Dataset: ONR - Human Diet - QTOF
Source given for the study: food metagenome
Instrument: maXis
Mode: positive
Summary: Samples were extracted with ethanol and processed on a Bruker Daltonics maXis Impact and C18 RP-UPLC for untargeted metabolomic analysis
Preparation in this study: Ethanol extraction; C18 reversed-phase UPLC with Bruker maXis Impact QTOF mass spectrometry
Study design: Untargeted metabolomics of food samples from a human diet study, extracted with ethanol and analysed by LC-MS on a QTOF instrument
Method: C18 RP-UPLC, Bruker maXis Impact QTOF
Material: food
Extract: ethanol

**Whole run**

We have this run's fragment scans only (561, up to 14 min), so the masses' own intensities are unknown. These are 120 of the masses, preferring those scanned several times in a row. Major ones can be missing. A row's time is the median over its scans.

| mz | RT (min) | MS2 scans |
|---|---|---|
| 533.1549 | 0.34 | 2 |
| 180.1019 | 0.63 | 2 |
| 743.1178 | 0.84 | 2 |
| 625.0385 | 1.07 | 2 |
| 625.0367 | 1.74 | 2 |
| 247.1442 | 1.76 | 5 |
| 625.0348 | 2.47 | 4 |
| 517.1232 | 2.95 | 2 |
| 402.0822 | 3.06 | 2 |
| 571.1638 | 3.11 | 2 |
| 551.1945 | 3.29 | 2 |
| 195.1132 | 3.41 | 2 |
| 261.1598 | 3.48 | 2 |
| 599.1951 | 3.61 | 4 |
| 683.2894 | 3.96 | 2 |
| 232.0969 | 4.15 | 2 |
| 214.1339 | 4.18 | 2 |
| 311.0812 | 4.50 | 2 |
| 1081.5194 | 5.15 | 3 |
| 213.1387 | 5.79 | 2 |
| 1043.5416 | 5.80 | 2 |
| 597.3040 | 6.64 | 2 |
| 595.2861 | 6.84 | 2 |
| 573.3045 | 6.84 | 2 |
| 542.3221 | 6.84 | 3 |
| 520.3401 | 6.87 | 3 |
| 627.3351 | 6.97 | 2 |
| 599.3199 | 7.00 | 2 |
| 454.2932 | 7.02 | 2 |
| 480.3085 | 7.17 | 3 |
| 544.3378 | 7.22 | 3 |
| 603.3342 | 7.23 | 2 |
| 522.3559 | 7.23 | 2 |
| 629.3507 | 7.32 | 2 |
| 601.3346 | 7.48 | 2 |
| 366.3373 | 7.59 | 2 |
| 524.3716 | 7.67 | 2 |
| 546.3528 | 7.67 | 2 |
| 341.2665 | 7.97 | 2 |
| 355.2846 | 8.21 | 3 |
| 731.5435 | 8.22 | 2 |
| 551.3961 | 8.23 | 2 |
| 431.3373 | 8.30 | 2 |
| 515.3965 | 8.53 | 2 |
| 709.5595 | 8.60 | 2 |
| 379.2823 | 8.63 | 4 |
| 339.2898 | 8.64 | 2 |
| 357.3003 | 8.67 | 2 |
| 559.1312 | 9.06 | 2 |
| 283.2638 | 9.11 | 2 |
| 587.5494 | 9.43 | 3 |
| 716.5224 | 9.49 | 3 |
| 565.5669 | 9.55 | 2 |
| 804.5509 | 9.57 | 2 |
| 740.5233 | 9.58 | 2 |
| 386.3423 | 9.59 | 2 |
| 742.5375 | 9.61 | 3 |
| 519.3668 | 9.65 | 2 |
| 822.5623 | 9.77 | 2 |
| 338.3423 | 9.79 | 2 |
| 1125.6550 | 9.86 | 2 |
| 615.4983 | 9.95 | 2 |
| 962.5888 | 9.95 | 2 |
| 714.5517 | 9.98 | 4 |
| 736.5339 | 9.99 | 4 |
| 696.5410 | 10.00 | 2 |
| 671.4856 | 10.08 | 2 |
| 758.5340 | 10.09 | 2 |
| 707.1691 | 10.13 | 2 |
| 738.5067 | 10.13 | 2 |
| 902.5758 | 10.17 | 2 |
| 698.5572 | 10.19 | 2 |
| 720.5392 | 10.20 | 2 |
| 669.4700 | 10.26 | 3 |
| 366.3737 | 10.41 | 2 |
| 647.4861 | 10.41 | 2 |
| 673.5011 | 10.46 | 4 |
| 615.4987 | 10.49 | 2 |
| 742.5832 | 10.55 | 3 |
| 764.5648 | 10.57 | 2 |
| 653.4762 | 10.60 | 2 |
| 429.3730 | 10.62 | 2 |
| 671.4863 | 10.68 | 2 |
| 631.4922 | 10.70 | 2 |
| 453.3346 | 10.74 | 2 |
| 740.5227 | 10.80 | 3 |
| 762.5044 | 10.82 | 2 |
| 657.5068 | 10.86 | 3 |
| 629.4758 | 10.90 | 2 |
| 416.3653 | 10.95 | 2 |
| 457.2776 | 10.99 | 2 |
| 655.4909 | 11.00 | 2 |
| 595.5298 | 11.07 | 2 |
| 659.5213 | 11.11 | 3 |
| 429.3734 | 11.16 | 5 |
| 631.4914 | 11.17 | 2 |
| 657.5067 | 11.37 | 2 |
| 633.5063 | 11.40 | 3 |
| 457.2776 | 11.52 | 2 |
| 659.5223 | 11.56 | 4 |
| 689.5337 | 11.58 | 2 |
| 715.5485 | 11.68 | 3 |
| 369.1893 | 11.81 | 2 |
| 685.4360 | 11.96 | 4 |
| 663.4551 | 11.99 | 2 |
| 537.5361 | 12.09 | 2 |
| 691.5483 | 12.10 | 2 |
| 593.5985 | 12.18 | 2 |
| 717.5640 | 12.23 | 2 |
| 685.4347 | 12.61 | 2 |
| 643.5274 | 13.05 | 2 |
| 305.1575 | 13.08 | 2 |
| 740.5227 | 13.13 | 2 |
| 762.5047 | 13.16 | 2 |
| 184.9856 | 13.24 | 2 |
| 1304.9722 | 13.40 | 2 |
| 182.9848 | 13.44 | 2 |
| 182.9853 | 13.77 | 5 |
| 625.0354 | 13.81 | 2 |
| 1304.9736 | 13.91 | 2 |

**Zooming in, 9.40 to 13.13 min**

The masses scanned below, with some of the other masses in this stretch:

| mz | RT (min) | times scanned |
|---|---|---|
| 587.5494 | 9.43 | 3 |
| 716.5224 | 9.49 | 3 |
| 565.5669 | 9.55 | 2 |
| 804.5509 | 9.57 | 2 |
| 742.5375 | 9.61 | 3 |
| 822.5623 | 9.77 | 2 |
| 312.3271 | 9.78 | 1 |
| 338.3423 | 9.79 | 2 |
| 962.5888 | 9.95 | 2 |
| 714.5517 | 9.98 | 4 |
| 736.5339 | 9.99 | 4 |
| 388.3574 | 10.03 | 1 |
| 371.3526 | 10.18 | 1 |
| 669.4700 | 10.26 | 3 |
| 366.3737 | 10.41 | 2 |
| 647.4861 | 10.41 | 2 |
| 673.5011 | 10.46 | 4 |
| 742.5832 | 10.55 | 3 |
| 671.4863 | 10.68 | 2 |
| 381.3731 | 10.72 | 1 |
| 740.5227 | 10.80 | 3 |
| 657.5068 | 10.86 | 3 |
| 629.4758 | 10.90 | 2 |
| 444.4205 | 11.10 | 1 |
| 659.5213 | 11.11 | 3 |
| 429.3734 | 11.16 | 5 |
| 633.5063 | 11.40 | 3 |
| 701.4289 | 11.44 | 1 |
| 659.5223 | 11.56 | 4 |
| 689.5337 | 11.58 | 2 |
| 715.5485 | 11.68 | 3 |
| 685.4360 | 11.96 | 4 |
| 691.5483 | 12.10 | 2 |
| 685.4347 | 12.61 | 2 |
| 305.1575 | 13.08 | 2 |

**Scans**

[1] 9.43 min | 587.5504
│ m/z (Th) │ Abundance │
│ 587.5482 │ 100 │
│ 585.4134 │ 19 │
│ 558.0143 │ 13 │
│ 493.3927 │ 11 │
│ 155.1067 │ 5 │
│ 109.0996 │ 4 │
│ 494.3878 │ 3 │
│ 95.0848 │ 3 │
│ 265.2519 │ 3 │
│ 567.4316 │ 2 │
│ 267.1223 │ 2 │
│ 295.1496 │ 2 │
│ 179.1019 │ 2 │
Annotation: Ion formula C36H72N2NaO2+; adduct and structure open. This ion alone may not settle the call.

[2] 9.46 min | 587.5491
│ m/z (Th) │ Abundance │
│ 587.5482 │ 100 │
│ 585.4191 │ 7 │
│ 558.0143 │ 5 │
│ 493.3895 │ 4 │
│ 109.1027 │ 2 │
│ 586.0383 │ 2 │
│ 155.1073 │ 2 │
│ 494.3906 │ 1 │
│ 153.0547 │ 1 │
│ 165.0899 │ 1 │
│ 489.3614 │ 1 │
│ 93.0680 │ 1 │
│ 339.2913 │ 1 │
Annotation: Ion formula C36H72N2NaO2+; adduct and structure open. This ion alone may not settle the call.

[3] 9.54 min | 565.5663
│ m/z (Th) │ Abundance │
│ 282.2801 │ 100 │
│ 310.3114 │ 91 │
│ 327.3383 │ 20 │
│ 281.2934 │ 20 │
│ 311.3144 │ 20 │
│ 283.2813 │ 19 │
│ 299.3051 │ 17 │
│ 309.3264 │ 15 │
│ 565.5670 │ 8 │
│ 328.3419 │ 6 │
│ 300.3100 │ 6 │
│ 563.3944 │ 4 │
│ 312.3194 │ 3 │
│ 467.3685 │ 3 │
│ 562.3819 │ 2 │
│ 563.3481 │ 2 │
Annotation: Tentatively N-[2-(hexadecanoylamino)ethyl]octadecanamide, CCCCCCCCCCCCCCCCCC(=O)NCCNC(=O)CCCCCCCCCCCCCCC or a related isomer (C36H72N2O2, [M+H]+). (p = 0.52). Class: Fatty Acyls.
Peak formulas, by exact mass: 282.2801 C18H36NO+; 309.3264 C20H41N2+; 310.3114 C20H40NO+; 327.3383 C20H43N2O+; 565.5670 precursor
Chance of each structure for C36H72N2O2 [M+H]+: N-[2-(hexadecanoylamino)ethyl]octadecanamide, CCCCCCCCCCCCCCCCCC(=O)NCCNC(=O)CCCCCCCCCCCCCCC: 49%; other: 51%

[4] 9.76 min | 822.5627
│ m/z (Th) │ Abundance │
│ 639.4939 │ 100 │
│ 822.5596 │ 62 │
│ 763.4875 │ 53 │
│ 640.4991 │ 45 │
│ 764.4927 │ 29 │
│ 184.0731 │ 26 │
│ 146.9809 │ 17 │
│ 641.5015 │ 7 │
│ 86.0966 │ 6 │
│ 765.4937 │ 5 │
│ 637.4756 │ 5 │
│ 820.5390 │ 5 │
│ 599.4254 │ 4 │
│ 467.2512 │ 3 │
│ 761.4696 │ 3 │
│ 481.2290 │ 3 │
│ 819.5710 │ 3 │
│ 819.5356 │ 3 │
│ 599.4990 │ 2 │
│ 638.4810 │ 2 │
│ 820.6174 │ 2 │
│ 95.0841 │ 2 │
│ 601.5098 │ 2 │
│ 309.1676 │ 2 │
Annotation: Ion formula C44H82NNaO9P+; adduct and structure open. (p = 0.93). Class: Glycerophospholipids.
Peak formulas, by exact mass: 86.0966 C5H12N+; 146.9809 C3HNO6+•; 637.4756 C41H66O3P+; 763.4875 C41H73NaO9P+ loss of C3H9N; 822.5596 precursor

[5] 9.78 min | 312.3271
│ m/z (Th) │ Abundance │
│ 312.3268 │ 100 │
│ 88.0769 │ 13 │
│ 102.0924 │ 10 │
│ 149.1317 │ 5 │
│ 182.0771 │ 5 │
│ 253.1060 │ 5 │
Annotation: Ion formula C20H42NO+; adduct and structure open. This scan alone may not settle the call.

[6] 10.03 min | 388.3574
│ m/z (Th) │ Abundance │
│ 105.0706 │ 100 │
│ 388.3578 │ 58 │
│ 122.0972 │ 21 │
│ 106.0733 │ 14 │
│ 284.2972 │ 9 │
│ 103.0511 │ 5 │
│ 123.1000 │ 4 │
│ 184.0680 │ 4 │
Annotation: Tentatively N-(2-phenylethyl)octadecanamide, CCCCCCCCCCCCCCCCCC(=O)NCCc1ccccc1 or a related isomer (C26H45NO, [M+H]+). The candidate was generated in silico. (p = 0.62). Class: Fatty Acyls.
Peak formulas, by exact mass: 105.0706 C8H9+; 122.0972 C8H12N+; 388.3578 precursor

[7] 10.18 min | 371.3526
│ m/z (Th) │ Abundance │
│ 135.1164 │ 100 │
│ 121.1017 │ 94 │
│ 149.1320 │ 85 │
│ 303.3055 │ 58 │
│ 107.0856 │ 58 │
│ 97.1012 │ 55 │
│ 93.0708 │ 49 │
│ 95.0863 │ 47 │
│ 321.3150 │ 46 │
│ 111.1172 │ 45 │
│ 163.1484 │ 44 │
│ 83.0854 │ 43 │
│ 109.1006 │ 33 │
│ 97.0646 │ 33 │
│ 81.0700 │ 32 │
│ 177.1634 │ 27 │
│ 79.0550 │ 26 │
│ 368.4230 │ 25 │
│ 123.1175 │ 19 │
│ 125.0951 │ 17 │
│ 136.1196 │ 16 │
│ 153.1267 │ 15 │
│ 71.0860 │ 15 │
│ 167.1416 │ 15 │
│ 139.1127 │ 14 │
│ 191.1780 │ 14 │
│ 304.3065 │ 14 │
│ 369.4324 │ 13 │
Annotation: Ion C23H47O3+, likely [M+H]+ of C23H46O3; structure open. (p = 0.98). Class: Fatty Acyls.
Peak formulas, by exact mass: 71.0860 C5H11+; 79.0550 C6H7+; 81.0700 C6H9+; 83.0854 C6H11+; 93.0708 C7H9+; 95.0863 C7H11+; 97.0646 C6H9O+; 97.1012 C7H13+; 107.0856 C8H11+; 109.1006 C8H13+; 111.1172 C8H15+; 121.1017 C9H13+; 123.1175 C9H15+; 135.1164 C10H15+; 139.1127 C9H15O+; 149.1320 C11H17+; 153.1267 C10H17O+; 163.1484 C12H19+; 177.1634 C13H21+; 303.3055 C22H39+; 321.3150 C22H41O+
Chance of each structure for C23H46O3 [M+H]+: Methyl 22-hydroxydocosanoate, COC(=O)CCCCCCCCCCCCCCCCCCCCCO: 10%; methyl 12-hydroxydocosanoate, CCCCCCCCCCC(O)CCCCCCCCCCC(=O)OC: 6%; methyl 17-hydroxydocosanoate, CCCCCC(O)CCCCCCCCCCCCCCCC(=O)OC: 5%; methyl 11-hydroxydocosanoate, CCCCCCCCCCCC(O)CCCCCCCCCC(=O)OC: 4%; methyl 13-hydroxydocosanoate, CCCCCCCCCC(O)CCCCCCCCCCCC(=O)OC: 3%; other: 72%

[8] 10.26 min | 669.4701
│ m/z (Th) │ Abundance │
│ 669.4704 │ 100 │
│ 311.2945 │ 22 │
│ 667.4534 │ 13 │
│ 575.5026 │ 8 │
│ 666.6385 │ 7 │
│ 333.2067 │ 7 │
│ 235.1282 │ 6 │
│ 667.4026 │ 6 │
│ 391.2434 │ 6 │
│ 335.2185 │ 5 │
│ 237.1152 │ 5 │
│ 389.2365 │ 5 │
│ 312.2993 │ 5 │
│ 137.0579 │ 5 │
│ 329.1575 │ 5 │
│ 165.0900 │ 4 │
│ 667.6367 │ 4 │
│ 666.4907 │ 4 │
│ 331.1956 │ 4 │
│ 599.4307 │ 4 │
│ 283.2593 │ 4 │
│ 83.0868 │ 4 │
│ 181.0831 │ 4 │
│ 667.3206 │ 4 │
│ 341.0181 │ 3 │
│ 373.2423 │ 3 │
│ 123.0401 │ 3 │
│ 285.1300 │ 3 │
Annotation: Best ion formula, uncertain: C39H66NaO7+. This ion alone may not settle the call.

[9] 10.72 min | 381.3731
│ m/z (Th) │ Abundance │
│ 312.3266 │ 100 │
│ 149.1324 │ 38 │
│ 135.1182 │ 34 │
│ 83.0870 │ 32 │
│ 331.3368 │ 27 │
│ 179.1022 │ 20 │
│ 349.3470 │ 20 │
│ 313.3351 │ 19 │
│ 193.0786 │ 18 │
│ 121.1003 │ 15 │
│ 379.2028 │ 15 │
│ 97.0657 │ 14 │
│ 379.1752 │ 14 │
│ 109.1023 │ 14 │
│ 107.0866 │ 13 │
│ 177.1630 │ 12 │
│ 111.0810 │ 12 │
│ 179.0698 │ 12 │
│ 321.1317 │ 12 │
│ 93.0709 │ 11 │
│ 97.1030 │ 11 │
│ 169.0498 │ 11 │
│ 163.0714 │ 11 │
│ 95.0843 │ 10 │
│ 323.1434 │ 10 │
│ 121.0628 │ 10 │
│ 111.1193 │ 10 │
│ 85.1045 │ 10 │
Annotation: Losses from the precursor: CH4O to 349.3470. By mass alone: 169.0498 C8H9O4+, 149.1324 C11H17+, 111.0810 C7H11O+.

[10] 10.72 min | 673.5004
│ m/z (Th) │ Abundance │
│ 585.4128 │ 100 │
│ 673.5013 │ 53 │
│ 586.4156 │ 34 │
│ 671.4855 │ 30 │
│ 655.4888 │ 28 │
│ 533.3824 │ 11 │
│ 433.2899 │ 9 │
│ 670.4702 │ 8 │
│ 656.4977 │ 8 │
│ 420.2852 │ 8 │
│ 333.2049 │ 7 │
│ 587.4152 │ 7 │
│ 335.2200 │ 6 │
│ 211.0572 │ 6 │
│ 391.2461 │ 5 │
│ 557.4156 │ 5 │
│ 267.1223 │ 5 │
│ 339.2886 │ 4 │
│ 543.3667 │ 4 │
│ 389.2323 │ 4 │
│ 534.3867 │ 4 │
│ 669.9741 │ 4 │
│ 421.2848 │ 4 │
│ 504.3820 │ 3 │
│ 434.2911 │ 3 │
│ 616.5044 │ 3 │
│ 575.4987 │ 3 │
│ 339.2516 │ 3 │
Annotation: Best ion formula, uncertain: C39H70NaO7+. (p = 0.54).
Peak formulas, by exact mass: 211.0572 C8H12NaO5+; 267.1223 C14H19O5+; 333.2049 C18H30NaO4+; 335.2200 C18H32NaO4+; 339.2886 C19H40NaO3+; 391.2461 C21H36NaO5+; 533.3824 C30H54NaO6+ loss of C9H16O; 543.3667 C31H52NaO6+ loss of C8H18O; 585.4128 C34H58NaO6+ loss of C5H12O; 673.5013 precursor
Chance of each structure for C39H70O7 [M+Na]+: CCCCCCCCC1OC1CCCCCCCC(=O)OCCCOC(=O)CCCCCCCC1OC1CC1OC1CCCCC: 8%; other: 92%

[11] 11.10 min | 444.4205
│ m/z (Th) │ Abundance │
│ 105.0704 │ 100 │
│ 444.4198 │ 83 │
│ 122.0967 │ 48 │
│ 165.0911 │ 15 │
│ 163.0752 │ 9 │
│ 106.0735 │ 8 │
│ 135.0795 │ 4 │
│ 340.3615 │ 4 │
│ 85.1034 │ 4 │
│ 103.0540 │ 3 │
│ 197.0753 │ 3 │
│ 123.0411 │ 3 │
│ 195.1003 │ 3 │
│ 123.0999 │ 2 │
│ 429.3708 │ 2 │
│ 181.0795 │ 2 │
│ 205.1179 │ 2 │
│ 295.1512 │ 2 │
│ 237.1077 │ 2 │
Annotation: Candidate ion formulas, none certain: C30H54NO+ 0.63. Top candidate: [M+H]+ of C30H53NO. Assuming C30H54NO+: fragments: 122.0967 C8H12N+, 105.0704 C8H9+.

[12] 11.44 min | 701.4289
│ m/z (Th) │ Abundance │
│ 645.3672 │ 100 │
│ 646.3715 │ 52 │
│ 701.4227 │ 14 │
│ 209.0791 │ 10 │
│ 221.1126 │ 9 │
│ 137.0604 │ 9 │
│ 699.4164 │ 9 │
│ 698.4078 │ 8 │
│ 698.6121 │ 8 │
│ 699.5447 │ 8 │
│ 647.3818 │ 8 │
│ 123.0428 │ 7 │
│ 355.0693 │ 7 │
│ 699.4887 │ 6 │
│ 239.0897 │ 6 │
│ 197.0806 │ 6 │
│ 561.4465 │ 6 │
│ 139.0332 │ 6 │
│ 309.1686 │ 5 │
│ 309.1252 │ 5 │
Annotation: Losses from the precursor: C4H8 to 645.3672. By mass alone: 137.0604 C8H9O2+.

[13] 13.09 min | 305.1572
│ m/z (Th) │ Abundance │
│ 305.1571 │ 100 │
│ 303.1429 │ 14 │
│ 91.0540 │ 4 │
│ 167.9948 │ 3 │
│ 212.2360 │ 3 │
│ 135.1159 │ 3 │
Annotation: By mass alone: 91.0540 C7H7+. Candidate ion formulas, none certain: C12H26NaO7+ 0.19.

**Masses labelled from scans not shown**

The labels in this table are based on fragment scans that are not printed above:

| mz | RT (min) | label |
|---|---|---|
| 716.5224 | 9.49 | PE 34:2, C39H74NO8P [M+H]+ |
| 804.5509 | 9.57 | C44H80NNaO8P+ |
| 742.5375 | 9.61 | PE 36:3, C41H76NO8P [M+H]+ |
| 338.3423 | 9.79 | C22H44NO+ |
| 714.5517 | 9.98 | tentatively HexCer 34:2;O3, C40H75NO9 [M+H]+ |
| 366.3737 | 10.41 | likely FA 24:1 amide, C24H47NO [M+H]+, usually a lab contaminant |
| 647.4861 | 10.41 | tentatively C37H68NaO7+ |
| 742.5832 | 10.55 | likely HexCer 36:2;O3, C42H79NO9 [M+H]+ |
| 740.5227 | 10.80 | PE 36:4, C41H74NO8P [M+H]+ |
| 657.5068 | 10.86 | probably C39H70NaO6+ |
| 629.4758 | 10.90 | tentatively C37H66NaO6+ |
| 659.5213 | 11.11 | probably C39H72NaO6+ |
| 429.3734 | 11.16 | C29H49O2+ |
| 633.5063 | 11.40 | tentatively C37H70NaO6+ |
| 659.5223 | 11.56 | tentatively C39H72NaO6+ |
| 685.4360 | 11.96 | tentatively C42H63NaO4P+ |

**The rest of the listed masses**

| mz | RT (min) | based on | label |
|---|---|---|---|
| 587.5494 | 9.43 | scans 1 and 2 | probably C36H72N2NaO2+ |
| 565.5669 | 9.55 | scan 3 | tentatively N-[2-(hexadecanoylamino)ethyl]octadecanamide or an isomer, C36H72N2O2 [M+H]+, usually a lab contaminant |
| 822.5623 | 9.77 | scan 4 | C44H82NNaO9P+ |
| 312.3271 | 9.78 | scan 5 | probably C20H42NO+ |
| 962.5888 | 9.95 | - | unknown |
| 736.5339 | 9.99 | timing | probably [M+Na]+ of the molecule that gives 714.5517 (tentatively HexCer 34:2;O3) |
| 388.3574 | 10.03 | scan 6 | tentatively N-(2-phenylethyl)octadecanamide or an isomer, C26H45NO [M+H]+ |
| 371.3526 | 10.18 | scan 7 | probably C23H46O3 [M+H]+ |
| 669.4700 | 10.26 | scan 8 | tentatively C39H66NaO7+ |
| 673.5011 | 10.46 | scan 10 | tentatively C39H70NaO7+ |
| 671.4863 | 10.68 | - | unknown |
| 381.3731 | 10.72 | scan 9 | unknown |
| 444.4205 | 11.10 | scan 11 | unknown |
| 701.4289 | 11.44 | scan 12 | unknown |
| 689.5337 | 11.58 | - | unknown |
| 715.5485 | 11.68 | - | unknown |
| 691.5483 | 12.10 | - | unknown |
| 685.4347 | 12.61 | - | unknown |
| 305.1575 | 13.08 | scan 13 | unknown |

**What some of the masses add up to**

- At 9.98 min, 2 masses probably come from one molecule, tentatively HexCer 34:2;O3 (C40H75NO9): 714.5517 [M+H]+ and 736.5339 [M+Na]+.